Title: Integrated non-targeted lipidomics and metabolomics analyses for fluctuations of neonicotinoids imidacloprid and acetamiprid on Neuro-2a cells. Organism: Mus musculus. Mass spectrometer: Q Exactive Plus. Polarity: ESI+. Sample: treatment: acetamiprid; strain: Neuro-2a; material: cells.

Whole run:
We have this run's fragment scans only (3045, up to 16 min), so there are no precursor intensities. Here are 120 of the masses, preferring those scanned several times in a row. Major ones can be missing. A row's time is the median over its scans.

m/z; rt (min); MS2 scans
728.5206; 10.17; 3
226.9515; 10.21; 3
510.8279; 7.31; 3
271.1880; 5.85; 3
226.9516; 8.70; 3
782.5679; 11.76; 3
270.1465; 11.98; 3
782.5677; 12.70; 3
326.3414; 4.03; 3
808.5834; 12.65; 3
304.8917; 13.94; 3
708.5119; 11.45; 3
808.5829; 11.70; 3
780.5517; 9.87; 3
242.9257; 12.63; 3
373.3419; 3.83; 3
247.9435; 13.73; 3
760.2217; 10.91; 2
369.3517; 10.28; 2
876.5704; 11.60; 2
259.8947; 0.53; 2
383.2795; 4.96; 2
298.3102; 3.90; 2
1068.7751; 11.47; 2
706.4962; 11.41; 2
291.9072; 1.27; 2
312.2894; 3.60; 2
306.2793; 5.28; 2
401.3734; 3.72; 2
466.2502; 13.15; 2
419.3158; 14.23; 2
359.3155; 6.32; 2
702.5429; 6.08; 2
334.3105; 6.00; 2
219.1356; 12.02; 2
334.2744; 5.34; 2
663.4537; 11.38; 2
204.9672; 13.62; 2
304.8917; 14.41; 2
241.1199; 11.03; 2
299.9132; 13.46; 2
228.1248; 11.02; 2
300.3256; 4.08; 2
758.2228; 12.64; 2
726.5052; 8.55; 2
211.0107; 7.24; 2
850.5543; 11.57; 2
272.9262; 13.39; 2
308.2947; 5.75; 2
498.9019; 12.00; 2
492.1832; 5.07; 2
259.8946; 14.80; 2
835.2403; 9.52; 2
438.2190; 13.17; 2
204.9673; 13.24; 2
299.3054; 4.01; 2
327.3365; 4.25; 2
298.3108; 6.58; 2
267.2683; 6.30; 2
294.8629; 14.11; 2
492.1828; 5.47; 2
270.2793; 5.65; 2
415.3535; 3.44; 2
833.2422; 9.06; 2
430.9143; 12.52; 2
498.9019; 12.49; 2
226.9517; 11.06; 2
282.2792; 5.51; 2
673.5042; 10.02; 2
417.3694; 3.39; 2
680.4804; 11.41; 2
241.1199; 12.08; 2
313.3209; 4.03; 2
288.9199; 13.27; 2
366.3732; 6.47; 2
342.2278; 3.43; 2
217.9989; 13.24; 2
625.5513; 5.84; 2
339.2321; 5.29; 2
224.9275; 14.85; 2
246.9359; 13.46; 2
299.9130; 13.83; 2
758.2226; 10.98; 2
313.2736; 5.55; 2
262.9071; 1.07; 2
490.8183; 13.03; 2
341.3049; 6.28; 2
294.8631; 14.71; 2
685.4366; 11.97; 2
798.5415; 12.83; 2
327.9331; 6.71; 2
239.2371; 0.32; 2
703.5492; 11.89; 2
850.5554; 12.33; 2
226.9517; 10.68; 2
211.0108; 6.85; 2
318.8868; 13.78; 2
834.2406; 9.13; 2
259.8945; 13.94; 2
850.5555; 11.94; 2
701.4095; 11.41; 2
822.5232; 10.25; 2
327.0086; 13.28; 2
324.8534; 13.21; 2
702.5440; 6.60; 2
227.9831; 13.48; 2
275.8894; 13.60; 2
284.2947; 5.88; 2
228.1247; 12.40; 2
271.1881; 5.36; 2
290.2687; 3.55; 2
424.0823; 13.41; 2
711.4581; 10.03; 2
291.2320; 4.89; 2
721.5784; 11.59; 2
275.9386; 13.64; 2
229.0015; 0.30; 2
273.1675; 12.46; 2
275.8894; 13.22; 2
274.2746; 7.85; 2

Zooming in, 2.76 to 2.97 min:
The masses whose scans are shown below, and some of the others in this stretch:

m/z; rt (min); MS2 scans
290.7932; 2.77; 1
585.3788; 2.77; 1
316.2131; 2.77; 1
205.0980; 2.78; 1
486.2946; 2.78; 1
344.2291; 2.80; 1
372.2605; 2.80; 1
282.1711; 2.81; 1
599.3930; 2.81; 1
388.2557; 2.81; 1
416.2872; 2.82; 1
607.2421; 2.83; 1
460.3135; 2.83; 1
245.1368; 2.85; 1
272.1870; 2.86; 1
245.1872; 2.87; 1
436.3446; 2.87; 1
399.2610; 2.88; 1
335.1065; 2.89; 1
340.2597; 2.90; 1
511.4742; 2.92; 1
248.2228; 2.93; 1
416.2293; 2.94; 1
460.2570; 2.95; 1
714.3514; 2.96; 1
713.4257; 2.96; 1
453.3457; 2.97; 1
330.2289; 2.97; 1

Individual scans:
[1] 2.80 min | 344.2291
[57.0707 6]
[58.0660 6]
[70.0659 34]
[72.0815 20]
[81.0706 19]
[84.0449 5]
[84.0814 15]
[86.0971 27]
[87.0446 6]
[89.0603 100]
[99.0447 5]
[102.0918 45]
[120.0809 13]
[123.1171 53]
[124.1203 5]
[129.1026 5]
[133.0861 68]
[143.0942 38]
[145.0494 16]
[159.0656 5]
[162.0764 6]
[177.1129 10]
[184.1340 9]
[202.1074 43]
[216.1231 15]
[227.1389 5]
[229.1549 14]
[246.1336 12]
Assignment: Ion formula probably C14H34NO8+. A better scan would help confirm this.
Peak assignments:
57.0707 C4H9+
81.0706 C6H9+
87.0446 C4H7O2+
89.0603 C4H9O2+
99.0447 C5H7O2+
123.1171 C9H15+
133.0861 C6H13O3+
145.0494 C6H9O4+
159.0656 C7H11O4+
162.0764 C6H12NO4+
177.1129 C8H17O4+
184.1340 C10H18NO2+
246.1336 C11H20NO5+

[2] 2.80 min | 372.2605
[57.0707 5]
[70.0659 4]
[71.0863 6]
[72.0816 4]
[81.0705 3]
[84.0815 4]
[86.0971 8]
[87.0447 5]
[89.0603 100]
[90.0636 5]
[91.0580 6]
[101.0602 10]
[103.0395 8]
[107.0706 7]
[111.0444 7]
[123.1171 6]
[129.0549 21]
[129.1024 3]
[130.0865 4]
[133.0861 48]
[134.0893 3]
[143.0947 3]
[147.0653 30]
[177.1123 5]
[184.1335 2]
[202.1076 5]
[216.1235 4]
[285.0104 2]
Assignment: Small ions: 133.0861 C6H13O3+, 129.0549 C6H9O3+, 123.1171 C9H15+, 111.0444 C6H7O2+, 107.0706 C4H11O3+, 103.0395 C4H7O3+, 101.0602 C5H9O2+, 89.0603 C4H9O2+, 87.0447 C4H7O2+, 86.0971 C5H12N+, 71.0863 C5H11+. No formula scored well. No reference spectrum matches.

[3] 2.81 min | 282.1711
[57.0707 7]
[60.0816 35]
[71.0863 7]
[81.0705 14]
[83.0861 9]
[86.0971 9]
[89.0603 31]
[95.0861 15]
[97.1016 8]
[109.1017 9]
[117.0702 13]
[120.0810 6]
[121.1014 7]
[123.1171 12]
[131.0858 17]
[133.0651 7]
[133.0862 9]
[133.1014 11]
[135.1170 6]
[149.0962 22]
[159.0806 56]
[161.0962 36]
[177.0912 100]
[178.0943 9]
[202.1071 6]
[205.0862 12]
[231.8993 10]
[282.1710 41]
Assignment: Ion formula probably C15H24NO4+.
Peak assignments:
57.0707 C4H9+
71.0863 C5H11+
81.0705 C6H9+
83.0861 C6H11+ (C9H13NO4 lost)
95.0861 C7H11+ (C8H13NO4 lost)
97.1016 C7H13+ (C8H11NO4 lost)
109.1017 C8H13+ (C7H11NO4 lost)
117.0702 C9H9+ (C6H15NO4 lost)
121.1014 C9H13+ (C6H11NO4 lost)
123.1171 C9H15+ (C6H9NO4 lost)
131.0858 C10H11+ (C5H13NO4 lost)
133.0651 C9H9O+ (C6H15NO3 lost)
133.1014 C10H13+ (C5H11NO4 lost)
135.1170 C10H15+ (C5H9NO4 lost)
149.0962 C10H13O+ (C5H11NO3 lost)
161.0962 C11H13O+ (C4H11NO3 lost)
177.0912 C11H13O2+ (C4H11NO2 lost)
202.1071 C9H16NO4+ (C6H8 lost)
205.0862 C12H13O3+
282.1710 C15H24NO4+ precursor

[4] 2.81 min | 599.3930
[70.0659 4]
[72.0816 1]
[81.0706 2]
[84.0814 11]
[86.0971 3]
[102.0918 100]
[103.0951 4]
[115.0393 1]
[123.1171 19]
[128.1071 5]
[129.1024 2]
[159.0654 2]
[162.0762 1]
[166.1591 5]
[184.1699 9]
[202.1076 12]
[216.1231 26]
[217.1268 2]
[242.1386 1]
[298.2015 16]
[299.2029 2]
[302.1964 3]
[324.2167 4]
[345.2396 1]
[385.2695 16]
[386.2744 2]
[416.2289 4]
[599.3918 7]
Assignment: Small ions: 166.1591 C11H20N+, 128.1071 C7H14NO+, 123.1171 C9H15+, 102.0918 C5H12NO+, 84.0814 C5H10N+. No formula scored well. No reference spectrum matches.

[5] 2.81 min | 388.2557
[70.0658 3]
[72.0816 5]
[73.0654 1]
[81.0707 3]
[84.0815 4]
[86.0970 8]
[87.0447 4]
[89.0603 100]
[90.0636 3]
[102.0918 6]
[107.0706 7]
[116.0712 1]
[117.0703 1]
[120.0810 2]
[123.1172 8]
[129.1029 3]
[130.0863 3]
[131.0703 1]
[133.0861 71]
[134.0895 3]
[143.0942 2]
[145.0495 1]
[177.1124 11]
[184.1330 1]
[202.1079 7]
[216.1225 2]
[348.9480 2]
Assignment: [M+NH4]+ of C16H34O9, probably Octaethylene glycol, OCCOCCOCCOCCOCCOCCOCCOCCO. Class: Organooxygen compounds.
Chance of each structure for C16H34O9 [M+NH4]+:
Octaethylene glycol, OCCOCCOCCOCCOCCOCCOCCOCCO 0.87
other 0.13
Peak assignments:
89.0603 C4H9O2+ from *CCOCCO
107.0706 C4H11O3+ from *OCCOCCO
123.1172 C9H15+
133.0861 C6H13O3+ from *CCOCCOCCO
177.1124 C8H17O4+ from *CCOCCOCCOCCO
202.1079 C9H16NO4+

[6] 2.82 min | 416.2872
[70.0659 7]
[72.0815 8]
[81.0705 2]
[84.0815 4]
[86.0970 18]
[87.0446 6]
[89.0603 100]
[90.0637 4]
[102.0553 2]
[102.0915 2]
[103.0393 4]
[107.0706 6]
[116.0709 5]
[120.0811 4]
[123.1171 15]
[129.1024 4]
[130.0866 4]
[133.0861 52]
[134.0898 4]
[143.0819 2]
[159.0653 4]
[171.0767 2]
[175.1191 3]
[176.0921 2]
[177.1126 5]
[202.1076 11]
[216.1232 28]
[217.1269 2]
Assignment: Small ions: 133.0861 C6H13O3+, 123.1171 C9H15+, 107.0706 C4H11O3+, 89.0603 C4H9O2+, 87.0446 C4H7O2+, 86.0970 C5H12N+, 72.0815 C4H10N+, 70.0659 C4H8N+. No formula scored well. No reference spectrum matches.

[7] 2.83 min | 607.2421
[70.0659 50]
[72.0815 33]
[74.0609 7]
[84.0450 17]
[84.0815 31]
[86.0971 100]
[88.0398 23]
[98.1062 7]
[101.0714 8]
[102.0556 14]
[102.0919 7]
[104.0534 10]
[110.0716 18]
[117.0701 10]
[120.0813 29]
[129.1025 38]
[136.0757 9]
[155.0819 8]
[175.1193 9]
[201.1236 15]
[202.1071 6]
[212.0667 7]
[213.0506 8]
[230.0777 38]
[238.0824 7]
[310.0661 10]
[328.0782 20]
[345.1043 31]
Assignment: Small ions: 155.0819 C7H11N2O2+, 129.1025 C6H13N2O+, 120.0813 C8H10N+, 117.0701 C9H9+, 110.0716 C5H8N3+, 102.0919 C5H12NO+, 102.0556 C4H8NO2+, 101.0714 C4H9N2O+, 88.0398 C3H6NO2+, 86.0971 C5H12N+, 84.0815 C5H10N+, 84.0450 C4H6NO+, 74.0609 C3H8NO+, 72.0815 C4H10N+, 70.0659 C4H8N+. No formula scored well. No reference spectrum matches.

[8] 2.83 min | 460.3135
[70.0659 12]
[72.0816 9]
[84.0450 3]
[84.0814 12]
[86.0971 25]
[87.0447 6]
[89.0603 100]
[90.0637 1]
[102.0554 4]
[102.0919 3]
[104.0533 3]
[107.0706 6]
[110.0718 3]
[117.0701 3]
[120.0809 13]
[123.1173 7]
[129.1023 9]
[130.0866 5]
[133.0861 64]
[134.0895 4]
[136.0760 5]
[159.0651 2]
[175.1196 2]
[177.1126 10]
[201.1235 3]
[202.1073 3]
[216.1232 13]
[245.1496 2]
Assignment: Ion formula C20H46NO10+; adduct and structure open.
Peak assignments:
87.0447 C4H7O2+
89.0603 C4H9O2+
107.0706 C4H11O3+
123.1173 C9H15+
133.0861 C6H13O3+
177.1126 C8H17O4+
216.1232 C10H18NO4+

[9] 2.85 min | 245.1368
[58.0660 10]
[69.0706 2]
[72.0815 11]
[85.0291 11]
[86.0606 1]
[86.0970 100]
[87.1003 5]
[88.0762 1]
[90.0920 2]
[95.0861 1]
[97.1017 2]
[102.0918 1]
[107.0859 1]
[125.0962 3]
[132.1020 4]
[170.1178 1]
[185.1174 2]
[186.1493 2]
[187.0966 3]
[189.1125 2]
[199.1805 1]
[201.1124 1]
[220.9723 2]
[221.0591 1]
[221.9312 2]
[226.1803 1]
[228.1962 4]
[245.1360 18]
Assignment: Small ions: 86.0970 C5H12N+, 72.0815 C4H10N+, 58.0660 C3H8N+. No formula scored well. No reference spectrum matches.

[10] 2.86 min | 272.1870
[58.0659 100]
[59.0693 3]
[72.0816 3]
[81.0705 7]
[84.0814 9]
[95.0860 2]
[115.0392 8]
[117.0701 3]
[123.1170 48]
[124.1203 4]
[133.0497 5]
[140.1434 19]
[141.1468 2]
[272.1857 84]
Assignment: Likely formula C14H25NO4 ([M+H]+, ion C14H26NO4+). Class: Fatty Acyls.
Chance of each structure for C14H25NO4 [M+H]+:
COC(=O)CCC(=O)OC1CC(C)(C)NC(C)(C)C1 0.25
CC1(C)CC(OC(=O)CCCC(=O)O)CC(C)(C)N1 0.23
CC(CC(=O)OC1CC(C)(C)NC(C)(C)C1)C(=O)O 0.04
other 0.48
Peak assignments:
58.0659 C3H8N+
81.0705 C6H9+ (C8H17NO4 lost)
84.0814 C5H10N+ (C9H16O4 lost)
115.0392 C5H7O3+ (C9H19NO lost)
123.1170 C9H15+ (C5H11NO4 lost)
133.0497 C5H9O4+ (C9H17N lost)
140.1434 C9H18N+ (C5H8O4 lost)
272.1857 C14H26NO4+ precursor

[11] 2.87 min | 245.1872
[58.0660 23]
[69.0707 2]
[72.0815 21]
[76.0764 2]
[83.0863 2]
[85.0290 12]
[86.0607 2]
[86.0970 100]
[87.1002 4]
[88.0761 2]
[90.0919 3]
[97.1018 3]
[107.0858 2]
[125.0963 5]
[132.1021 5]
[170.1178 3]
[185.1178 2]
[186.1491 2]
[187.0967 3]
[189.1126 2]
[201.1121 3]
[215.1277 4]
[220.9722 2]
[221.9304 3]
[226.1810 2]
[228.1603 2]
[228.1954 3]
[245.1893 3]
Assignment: Tentative: H-Leu-Ile-OH (C12H24N2O3, [M+H]+), O=C(O)C(NC(=O)C(N)CC(C)C)C(C)CC, or a close isomer. The spectrum does not separate it from Leucylleucine (CC(C)CC(N)C(=O)NC(CC(C)C)C(=O)O).
Peak assignments:
69.0707 C5H9+ (C7H16N2O3 lost)
72.0815 C4H10N+ (C8H15NO3 lost)
86.0970 C5H12N+ (C7H13NO3 lost)
132.1021 C6H14NO2+ (C6H11NO lost)
245.1893 C12H25N2O3+ precursor

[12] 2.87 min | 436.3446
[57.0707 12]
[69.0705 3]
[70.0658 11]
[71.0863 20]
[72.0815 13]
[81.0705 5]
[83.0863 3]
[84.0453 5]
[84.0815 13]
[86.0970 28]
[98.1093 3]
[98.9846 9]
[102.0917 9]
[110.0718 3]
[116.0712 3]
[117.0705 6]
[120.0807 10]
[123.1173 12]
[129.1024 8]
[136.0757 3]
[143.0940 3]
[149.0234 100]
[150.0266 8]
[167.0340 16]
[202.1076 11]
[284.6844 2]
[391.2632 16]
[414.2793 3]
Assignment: Ion formula C26H46NO4+; adduct and structure open. Class: Benzene and substituted derivatives.
Peak assignments:
57.0707 C4H9+
71.0863 C5H11+
81.0705 C6H9+
117.0705 C9H9+
123.1173 C9H15+
149.0234 C8H5O3+
167.0340 C8H7O4+
202.1076 C9H16NO4+

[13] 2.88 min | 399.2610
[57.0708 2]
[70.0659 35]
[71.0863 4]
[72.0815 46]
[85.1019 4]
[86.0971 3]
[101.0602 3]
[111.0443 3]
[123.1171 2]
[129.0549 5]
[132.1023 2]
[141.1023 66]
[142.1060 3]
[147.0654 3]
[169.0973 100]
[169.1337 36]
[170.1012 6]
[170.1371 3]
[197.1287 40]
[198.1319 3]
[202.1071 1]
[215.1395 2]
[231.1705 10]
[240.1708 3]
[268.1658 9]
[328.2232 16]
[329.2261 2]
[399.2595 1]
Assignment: Likely formula C19H34N4O5 ([M+H]+, ion C19H35N4O5+).
Chance of each structure for C19H34N4O5 [M+H]+:
CC(C)CC(NC(=O)C(NC(=O)C1CCCN1C(=O)C(C)N)C(C)C)C(=O)O (in silico) 0.10
CCC(C)C(NC(=O)C(NC(=O)C1CCCN1C(=O)C(C)N)C(C)C)C(=O)O (in silico) 0.05
other 0.85
Peak assignments:
70.0659 C4H8N+
71.0863 C5H11+
72.0815 C4H10N+
129.0549 C6H9O3+
141.1023 C7H13N2O+
169.0973 C8H13N2O2+
169.1337 C9H17N2O+
197.1287 C10H17N2O2+
231.1705 C11H23N2O3+ (C8H12N2O2 lost)
268.1658 C13H22N3O3+ (C6H13NO2 lost)
328.2232 C16H30N3O4+ (C3H5NO lost)
399.2595 C19H35N4O5+ precursor

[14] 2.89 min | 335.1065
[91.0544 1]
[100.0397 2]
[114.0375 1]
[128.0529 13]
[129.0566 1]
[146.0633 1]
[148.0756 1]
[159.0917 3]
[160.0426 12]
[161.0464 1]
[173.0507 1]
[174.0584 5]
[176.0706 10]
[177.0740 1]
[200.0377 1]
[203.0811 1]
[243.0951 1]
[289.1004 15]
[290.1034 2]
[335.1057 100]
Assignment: C16H18N2O4S, seen as [M+H]+. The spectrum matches Penicillin G, CC1(C)SC2C(NC(=O)Cc3ccccc3)C(=O)N2C1C(=O)O (MSI level 2). Belongs to Organic acids and derivatives > Carboxylic acids and derivatives.
Peak assignments:
100.0397 C4H6NO2+
128.0529 C6H10NS+
146.0633 C6H12NOS+ (C10H7NO3 lost)
148.0756 C9H10NO+ (C7H9NO3S lost)
159.0917 C10H11N2+ (C6H8O4S lost)
160.0426 C6H10NO2S+ (C10H9NO2 lost)
174.0584 C7H12NO2S+ (C9H7NO2 lost)
176.0706 C10H10NO2+ (C6H9NO2S lost)
200.0377 C8H10NO3S+ from *C1C(=O)N2C1SC(C)(C)C2C(=O)O
243.0951 C14H15N2S+ (C2H4O4 lost)
289.1004 C15H17N2O2S+ (CH2O2 lost)
335.1057 C16H19N2O4S+ precursor

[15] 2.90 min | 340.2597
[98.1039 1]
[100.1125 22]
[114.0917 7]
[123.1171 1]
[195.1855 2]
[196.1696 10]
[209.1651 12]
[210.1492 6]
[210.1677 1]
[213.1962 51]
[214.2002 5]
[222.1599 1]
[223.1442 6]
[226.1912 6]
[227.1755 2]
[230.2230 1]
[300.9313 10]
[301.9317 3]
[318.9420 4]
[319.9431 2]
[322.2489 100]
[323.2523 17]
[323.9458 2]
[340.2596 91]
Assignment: Likely formula C18H33N3O3 ([M+H]+, ion C18H34N3O3+).
Chance of each structure for C18H33N3O3 [M+H]+:
O=C1CCCCCNC(=O)CCCCC(=O)NCCCCCCN1 (in silico) 0.17
O=C1CCCCCNC(=O)CCCCCNC(=O)CCCCCN1 0.12
other 0.71
Peak assignments:
100.1125 C6H14N+
114.0917 C6H12NO+
196.1696 C12H22NO+ (C6H12N2O2 lost)
209.1651 C12H21N2O+ (C6H13NO2 lost)
210.1492 C12H20NO2+ (C6H14N2O lost)
213.1962 C12H25N2O+ (C6H9NO2 lost)
223.1442 C12H19N2O2+ (C6H15NO lost)
226.1912 C12H24N3O+ (C6H10O2 lost)
322.2489 C18H32N3O2+ (H2O lost)
340.2596 C18H34N3O3+ precursor

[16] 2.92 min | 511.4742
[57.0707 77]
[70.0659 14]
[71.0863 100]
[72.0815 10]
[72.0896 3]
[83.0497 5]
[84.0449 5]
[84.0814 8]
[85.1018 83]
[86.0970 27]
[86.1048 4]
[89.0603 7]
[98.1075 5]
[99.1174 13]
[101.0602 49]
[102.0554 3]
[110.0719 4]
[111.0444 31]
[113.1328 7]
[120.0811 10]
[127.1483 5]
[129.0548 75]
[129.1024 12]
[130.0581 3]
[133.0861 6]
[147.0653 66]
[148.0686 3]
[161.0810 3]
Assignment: Small ions: 133.0861 C6H13O3+, 129.1024 C6H13N2O+, 129.0548 C6H9O3+, 120.0811 C8H10N+, 113.1328 C8H17+, 111.0444 C6H7O2+, 101.0602 C5H9O2+, 99.1174 C7H15+, 89.0603 C4H9O2+, 86.0970 C5H12N+, 85.1018 C6H13+, 84.0814 C5H10N+, 72.0815 C4H10N+, 71.0863 C5H11+, 70.0659 C4H8N+, 57.0707 C4H9+. No formula scored well. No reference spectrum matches.

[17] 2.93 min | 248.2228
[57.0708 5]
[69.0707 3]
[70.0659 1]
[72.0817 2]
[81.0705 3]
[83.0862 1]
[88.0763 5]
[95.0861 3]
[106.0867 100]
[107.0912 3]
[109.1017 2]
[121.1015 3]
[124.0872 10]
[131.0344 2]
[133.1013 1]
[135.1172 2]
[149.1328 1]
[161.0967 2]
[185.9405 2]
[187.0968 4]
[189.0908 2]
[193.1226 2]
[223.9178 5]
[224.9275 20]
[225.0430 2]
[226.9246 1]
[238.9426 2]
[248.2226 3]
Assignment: Likely formula C13H29NO3 ([M+H]+, ion C13H30NO3+). Class: Organonitrogen compounds.
Peak assignments:
57.0708 C4H9+ (C9H21NO3 lost)
88.0763 C4H10NO+ (C9H20O2 lost)
106.0867 C4H12NO2+ (C9H18O lost)
248.2226 C13H30NO3+ precursor

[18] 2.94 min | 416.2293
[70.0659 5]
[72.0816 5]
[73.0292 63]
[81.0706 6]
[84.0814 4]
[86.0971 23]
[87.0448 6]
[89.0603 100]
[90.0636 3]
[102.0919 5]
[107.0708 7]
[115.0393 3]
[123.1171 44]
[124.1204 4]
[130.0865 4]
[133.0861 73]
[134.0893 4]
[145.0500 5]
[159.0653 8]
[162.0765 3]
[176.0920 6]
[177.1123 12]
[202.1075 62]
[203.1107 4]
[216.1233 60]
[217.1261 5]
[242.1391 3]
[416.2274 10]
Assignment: Likely formula C20H33NO8 ([M+H]+, ion C20H34NO8+). A better scan would help confirm this.
Peak assignments:
70.0659 C4H8N+
72.0816 C4H10N+
73.0292 C3H5O2+
81.0706 C6H9+
84.0814 C5H10N+
86.0971 C5H12N+
87.0448 C4H7O2+
89.0603 C4H9O2+
102.0919 C5H12NO+
107.0708 C4H11O3+
123.1171 C9H15+
130.0865 C6H12NO2+
133.0861 C6H13O3+
145.0500 C6H9O4+
159.0653 C7H11O4+
176.0920 C7H14NO4+
177.1123 C8H17O4+
202.1075 C9H16NO4+
216.1233 C10H18NO4+
416.2274 C20H34NO8+ precursor

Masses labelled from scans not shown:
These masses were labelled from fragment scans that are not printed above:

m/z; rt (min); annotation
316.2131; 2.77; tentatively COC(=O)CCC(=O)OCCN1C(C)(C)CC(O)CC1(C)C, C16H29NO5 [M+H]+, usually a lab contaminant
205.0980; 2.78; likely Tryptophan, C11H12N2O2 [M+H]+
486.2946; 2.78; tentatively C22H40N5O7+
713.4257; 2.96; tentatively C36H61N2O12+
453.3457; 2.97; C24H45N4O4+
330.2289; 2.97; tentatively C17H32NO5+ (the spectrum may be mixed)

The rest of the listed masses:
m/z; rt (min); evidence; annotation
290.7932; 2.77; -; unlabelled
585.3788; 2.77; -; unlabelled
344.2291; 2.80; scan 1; tentatively C14H34NO8+
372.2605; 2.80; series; likely a PEG-type polymer or detergent, one of a series 44.026 Da apart in neutral mass
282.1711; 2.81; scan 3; tentatively C15H24NO4+
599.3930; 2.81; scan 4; unlabelled
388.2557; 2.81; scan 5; likely Octaethylene glycol, C16H34O9 [M+NH4]+, usually a lab contaminant
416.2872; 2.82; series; likely a PEG-type polymer or detergent, one of a series 44.026 Da apart in neutral mass
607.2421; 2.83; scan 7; unlabelled
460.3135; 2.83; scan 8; C20H46NO10+, in a PEG-type series, so probably a contaminant
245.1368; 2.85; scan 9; unlabelled
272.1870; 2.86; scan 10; probably C14H25NO4 [M+H]+
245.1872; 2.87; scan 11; tentatively H-Leu-Ile-OH or an isomer, C12H24N2O3 [M+H]+
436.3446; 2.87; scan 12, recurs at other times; C26H46NO4+ (perhaps background, or a peak's tail)
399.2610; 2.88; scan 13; probably C19H34N4O5 [M+H]+
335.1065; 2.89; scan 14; putatively Penicillin G, C16H18N2O4S [M+H]+
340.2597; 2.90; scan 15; probably C18H33N3O3 [M+H]+
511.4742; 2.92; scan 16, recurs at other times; unlabelled (perhaps background, or a peak's tail)
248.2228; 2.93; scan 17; probably C13H29NO3 [M+H]+
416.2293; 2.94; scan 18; probably C20H33NO8 [M+H]+
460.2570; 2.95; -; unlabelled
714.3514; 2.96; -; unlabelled